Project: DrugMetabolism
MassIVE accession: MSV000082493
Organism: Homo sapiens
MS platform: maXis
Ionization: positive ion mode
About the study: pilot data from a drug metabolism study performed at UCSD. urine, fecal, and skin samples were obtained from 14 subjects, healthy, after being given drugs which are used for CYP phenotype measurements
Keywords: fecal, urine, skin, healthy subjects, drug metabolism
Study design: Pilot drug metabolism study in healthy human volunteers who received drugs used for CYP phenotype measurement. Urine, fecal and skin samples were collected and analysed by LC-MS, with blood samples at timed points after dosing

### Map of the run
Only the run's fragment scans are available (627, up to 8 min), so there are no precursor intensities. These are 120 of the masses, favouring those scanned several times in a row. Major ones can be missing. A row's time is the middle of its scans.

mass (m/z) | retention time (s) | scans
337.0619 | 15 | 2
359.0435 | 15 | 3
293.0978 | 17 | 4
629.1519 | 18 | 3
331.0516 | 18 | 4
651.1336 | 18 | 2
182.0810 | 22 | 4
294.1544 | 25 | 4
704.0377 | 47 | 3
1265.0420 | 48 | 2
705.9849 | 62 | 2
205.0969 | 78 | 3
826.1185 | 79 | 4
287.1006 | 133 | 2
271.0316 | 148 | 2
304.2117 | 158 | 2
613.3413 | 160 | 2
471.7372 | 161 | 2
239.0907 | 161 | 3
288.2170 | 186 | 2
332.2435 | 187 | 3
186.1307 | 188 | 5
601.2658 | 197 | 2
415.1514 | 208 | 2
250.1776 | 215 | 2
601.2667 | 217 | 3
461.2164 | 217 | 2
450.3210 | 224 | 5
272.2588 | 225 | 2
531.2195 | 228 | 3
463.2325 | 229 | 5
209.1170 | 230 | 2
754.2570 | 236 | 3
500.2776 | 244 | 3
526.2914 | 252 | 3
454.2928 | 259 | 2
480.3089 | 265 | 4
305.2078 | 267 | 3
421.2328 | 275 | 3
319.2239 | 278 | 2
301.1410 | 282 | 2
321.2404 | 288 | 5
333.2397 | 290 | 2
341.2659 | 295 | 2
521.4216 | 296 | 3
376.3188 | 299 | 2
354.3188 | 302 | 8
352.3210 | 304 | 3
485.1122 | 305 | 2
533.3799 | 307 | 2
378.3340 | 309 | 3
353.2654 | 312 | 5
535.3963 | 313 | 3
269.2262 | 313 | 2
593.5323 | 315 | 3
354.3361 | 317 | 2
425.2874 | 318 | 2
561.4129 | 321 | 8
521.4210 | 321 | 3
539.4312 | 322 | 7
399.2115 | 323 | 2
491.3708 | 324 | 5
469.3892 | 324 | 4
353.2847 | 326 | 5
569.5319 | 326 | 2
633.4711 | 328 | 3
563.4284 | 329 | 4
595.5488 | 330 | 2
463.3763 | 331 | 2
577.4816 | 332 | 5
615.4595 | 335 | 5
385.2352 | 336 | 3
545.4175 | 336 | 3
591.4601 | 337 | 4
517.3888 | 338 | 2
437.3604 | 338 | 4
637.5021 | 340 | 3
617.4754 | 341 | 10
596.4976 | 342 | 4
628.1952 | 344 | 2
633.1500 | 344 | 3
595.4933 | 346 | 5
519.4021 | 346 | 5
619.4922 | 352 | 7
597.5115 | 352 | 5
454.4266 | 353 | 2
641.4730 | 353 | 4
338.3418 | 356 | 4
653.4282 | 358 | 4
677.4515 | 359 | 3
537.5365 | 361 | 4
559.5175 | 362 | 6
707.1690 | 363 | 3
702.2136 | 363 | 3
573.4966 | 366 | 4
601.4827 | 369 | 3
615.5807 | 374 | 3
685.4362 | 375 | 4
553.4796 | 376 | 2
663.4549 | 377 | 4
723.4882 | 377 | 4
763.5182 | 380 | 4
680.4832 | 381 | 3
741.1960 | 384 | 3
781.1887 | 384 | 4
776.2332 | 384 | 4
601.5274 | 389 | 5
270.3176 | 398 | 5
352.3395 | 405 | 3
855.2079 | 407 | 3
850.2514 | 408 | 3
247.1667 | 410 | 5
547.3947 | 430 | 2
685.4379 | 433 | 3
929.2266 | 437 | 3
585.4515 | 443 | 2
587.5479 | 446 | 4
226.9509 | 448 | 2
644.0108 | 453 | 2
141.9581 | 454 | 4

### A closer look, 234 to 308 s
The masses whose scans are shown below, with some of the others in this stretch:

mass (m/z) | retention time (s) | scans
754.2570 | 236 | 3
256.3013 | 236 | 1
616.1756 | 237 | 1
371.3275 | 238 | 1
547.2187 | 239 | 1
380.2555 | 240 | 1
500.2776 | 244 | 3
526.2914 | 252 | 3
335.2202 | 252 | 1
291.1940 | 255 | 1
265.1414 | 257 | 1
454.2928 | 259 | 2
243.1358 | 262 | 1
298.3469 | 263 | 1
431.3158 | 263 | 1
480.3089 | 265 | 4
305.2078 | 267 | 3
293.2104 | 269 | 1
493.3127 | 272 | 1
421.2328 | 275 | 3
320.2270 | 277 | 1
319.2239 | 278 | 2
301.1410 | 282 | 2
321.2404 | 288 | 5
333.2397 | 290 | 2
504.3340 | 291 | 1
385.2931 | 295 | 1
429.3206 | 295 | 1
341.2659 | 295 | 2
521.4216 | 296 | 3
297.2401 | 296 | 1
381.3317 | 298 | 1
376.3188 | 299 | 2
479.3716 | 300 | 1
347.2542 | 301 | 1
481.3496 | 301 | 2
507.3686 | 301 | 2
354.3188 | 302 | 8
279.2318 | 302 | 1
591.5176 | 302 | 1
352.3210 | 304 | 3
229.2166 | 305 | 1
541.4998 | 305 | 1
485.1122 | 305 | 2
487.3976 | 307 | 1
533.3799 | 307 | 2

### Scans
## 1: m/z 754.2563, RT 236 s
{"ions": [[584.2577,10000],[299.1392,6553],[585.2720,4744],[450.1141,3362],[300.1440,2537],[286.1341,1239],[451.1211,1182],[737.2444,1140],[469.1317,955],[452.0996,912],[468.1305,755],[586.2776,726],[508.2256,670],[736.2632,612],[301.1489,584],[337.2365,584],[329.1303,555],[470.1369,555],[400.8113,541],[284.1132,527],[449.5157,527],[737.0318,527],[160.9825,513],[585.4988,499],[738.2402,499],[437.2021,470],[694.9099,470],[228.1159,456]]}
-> Candidate ion formulas, none certain: C34H44NO18+ 0.26. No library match.

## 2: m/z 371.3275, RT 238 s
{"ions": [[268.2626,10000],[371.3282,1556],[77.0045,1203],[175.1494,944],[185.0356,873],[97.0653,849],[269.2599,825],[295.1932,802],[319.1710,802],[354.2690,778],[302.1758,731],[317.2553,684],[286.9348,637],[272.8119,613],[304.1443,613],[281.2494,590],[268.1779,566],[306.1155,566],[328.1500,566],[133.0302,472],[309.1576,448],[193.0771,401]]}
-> The ion is C21H43N2O3+. A better scan would help confirm this.
Peak assignments:
371.3282: precursor
269.2599: C16H33N2O+
268.2626: C17H34NO+
97.0653: C6H9O+

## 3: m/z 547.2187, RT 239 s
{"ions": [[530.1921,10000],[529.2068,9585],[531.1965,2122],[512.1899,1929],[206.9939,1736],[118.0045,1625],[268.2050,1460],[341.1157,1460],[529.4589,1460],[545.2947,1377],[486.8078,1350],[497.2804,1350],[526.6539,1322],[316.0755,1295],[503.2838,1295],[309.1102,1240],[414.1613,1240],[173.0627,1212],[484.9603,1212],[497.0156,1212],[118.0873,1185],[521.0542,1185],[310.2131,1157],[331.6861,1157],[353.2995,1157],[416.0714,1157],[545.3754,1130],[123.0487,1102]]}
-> Neutral losses: NH3 to 530.1921, H2O to 529.2068. By mass alone: 118.0873 C5H12NO2+. No formula scored well. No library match.

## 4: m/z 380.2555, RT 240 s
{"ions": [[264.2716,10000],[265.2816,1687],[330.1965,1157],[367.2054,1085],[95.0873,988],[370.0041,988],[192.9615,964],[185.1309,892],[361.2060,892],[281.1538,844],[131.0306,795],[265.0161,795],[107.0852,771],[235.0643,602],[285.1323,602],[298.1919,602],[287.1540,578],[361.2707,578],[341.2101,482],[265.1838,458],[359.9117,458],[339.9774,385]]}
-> The ion is C18H39NO5P+. Some main peaks are unassigned, so the spectrum may be mixed.

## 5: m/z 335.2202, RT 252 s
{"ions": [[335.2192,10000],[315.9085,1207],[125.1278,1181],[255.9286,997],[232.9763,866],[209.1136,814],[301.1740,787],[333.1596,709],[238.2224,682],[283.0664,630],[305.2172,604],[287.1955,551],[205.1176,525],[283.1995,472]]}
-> Tentative composition C18H32NaO4+. A better scan would help confirm this.

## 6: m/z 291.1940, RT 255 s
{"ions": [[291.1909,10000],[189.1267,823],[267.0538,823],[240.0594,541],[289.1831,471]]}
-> Tentative composition C18H27O3+. A better scan would help confirm this.

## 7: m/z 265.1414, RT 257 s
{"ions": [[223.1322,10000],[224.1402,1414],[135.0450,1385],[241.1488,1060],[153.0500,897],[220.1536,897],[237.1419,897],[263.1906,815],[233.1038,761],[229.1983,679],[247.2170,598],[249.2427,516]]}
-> The ion is C15H21O4+. A better scan would help confirm this.
Peak assignments:
223.1322: C13H19O3+ (loss of C2H2O)
135.0450: C8H7O2+

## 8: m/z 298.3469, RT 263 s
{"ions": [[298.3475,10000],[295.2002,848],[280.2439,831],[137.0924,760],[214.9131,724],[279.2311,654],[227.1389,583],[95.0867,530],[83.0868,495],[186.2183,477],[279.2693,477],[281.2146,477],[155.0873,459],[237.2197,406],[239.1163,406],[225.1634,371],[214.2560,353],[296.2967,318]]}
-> Tentative composition C20H44N+. A better scan would help confirm this.

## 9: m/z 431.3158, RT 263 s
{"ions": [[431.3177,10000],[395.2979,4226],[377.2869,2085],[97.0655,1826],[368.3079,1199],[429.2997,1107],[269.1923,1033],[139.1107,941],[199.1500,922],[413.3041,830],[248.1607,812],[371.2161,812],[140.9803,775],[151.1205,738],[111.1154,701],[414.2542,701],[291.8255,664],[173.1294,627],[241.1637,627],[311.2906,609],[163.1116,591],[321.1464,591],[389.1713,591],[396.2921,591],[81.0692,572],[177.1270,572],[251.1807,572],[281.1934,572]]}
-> Tentative composition C27H43O4+.

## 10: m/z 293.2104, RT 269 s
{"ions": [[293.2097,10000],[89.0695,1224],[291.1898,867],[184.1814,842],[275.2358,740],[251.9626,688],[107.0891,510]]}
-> Tentative composition C18H29O3+. A better scan would help confirm this.

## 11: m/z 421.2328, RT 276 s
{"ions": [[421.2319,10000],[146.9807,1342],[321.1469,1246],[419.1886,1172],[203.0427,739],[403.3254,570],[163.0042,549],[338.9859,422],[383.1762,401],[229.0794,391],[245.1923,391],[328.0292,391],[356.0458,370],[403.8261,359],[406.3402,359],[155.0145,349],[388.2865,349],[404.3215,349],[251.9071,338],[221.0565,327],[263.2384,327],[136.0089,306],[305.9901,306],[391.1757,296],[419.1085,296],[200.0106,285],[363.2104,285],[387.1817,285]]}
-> Tentatively Tri(butoxyethyl)phosphate, CCCCOCCOP(=O)(OCCOCCCC)OCCOCCCC (C18H39O7P, [M+Na]+).

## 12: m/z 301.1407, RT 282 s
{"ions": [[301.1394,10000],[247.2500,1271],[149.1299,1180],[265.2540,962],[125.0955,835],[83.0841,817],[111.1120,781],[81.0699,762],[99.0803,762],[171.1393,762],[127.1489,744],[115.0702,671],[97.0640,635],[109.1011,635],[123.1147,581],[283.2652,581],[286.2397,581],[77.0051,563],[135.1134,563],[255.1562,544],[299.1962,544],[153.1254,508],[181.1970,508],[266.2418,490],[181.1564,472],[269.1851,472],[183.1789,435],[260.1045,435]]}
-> Tentative composition C16H22NaO4+. A better scan would help confirm this.

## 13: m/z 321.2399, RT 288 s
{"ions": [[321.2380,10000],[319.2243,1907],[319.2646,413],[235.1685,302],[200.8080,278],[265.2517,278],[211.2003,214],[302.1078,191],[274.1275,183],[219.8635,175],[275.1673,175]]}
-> The ion is C20H33O3+. A better scan would help confirm this.

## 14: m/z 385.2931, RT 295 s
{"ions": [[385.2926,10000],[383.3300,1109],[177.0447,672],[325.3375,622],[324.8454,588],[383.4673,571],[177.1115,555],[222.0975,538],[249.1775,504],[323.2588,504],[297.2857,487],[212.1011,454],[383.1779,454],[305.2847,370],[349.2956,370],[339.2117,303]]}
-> The ion is C20H42NaO5+. This ion alone may not settle the call.

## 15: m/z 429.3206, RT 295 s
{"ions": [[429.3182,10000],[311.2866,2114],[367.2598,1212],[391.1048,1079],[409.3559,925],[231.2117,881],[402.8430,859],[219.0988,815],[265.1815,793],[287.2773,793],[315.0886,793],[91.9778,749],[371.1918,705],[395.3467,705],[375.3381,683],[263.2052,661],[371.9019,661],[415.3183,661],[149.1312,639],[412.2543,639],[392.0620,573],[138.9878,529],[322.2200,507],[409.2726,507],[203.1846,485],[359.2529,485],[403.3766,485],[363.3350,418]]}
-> The ion is C24H45O6+. A better scan would help confirm this.

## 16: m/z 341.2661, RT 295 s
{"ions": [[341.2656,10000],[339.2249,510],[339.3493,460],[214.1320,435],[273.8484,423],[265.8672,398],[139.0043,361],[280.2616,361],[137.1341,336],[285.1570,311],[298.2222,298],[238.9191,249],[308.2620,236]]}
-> The ion is C18H38NaO4+. This ion alone may not settle the call.

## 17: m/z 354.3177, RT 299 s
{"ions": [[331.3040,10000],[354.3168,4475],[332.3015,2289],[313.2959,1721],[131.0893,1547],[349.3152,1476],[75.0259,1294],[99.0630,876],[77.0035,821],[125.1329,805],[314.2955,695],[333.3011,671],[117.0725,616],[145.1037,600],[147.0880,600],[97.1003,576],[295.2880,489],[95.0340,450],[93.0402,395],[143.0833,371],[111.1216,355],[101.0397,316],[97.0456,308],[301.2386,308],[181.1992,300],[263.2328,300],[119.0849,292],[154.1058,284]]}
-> By mass alone: 125.1329 C9H17+, 97.1003 C7H13+. No formula scored well. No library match.

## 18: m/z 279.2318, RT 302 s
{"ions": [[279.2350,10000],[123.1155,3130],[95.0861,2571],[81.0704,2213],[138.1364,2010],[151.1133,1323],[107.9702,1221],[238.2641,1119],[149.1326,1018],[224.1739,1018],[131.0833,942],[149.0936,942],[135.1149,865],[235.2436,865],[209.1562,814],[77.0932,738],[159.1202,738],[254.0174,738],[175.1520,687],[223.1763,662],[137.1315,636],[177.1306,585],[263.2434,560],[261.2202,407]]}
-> Neutral losses: H2O to 261.2202. Candidate ion formulas, none certain: C18H31O2+ 0.73. The first would be C18H30O2 as [M+H]+. Under C18H31O2+: peaks explained: 261.2202 C18H29O+, 149.1326 C11H17+, 137.1315 C10H17+, 135.1149 C10H15+, 131.0833 C10H11+, 123.1155 C9H15+, 95.0861 C7H11+, 81.0704 C6H9+. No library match.

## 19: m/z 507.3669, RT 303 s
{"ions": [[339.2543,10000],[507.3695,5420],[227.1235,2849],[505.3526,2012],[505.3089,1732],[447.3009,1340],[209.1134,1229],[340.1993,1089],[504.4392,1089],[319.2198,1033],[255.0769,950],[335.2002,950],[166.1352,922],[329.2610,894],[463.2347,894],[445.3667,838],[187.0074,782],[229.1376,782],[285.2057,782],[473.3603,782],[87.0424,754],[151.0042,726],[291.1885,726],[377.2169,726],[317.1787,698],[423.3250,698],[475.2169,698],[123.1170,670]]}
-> Tentative composition C30H51O6+. A better scan would help confirm this.

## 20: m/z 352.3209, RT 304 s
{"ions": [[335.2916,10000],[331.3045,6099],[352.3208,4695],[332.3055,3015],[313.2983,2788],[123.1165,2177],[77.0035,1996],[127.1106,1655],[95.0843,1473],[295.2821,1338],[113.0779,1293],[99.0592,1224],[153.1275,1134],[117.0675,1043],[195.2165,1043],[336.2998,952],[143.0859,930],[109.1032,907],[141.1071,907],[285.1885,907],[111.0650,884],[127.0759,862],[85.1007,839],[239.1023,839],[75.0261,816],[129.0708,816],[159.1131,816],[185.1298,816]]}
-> The ion is C22H42NO2+. A better scan would help confirm this.
Peak assignments:
352.3208: precursor
335.2916: C22H39O2+ (loss of NH3)
185.1298: C14H17+
153.1275: C10H17O+
143.0859: C11H11+
129.0708: C10H9+
127.1106: C8H15O+
127.0759: C7H11O2+
123.1165: C9H15+
95.0843: C7H11+
85.1007: C6H13+

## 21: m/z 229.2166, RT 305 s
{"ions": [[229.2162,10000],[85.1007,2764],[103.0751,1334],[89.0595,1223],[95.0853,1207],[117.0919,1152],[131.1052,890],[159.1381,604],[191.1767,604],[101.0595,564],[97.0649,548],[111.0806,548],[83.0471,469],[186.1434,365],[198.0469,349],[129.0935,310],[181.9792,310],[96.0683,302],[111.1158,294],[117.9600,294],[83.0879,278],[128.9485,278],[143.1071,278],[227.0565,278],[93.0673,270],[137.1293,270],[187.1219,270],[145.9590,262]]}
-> Ion C14H29O2+, likely [M+H]+ of C14H28O2; structure open.
Peak assignments:
229.2162: precursor
159.1381: C9H19O2+ (loss of C5H10)
143.1071: C8H15O2+ (loss of C6H14)
131.1052: C7H15O2+ (loss of C7H14)
117.0919: C6H13O2+
111.1158: C8H15+
111.0806: C7H11O+
103.0751: C5H11O2+
101.0595: C5H9O2+
97.0649: C6H9O+
95.0853: C7H11+
85.1007: C6H13+
83.0471: C5H7O+

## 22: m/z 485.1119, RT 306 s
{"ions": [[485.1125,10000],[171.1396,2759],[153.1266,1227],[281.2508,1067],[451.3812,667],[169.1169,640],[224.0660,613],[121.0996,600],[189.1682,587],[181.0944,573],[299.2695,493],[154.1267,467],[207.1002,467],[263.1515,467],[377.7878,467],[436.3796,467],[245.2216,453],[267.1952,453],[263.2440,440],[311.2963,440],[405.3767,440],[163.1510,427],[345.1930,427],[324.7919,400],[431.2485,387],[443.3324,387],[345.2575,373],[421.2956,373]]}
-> The ion is C23H21F3N2NaO3S+. This ion alone may not settle the call.

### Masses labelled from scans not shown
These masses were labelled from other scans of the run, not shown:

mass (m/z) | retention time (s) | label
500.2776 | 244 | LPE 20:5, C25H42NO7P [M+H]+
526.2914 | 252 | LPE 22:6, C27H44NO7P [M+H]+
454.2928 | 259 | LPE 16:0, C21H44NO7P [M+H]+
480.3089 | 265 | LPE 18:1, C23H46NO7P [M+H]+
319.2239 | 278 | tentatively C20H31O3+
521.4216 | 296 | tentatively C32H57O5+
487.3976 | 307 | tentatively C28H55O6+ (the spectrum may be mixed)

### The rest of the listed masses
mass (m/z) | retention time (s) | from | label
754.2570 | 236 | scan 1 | unlabelled
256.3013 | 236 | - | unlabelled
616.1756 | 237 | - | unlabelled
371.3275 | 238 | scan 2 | probably C21H43N2O3+
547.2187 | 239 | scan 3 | unlabelled
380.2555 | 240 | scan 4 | probably C18H39NO5P+ (the spectrum may be mixed)
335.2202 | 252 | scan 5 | tentatively C18H32NaO4+
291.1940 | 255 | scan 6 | tentatively C18H27O3+
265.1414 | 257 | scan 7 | probably C15H21O4+
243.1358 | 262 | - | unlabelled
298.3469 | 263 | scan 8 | tentatively C20H44N+
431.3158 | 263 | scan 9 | tentatively C27H43O4+
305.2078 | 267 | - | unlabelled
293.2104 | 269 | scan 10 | tentatively C18H29O3+
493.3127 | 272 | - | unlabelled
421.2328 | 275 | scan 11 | tentatively Tri(butoxyethyl)phosphate, C18H39O7P [M+Na]+, usually a lab contaminant
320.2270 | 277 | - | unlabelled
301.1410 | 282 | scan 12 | tentatively C16H22NaO4+
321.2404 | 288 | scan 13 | probably C20H33O3+
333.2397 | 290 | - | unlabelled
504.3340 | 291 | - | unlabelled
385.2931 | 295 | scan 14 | probably C20H42NaO5+
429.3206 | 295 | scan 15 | probably C24H45O6+
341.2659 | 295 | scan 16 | probably C18H38NaO4+
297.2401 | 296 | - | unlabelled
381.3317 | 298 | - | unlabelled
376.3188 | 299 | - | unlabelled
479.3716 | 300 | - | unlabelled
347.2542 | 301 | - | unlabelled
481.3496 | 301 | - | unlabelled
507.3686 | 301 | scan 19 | tentatively C30H51O6+
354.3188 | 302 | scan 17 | unlabelled
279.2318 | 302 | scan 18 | unlabelled
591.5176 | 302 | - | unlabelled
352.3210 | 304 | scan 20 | probably C22H42NO2+
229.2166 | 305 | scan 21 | probably C14H28O2 [M+H]+
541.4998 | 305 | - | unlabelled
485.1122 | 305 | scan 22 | probably C23H21F3N2NaO3S+
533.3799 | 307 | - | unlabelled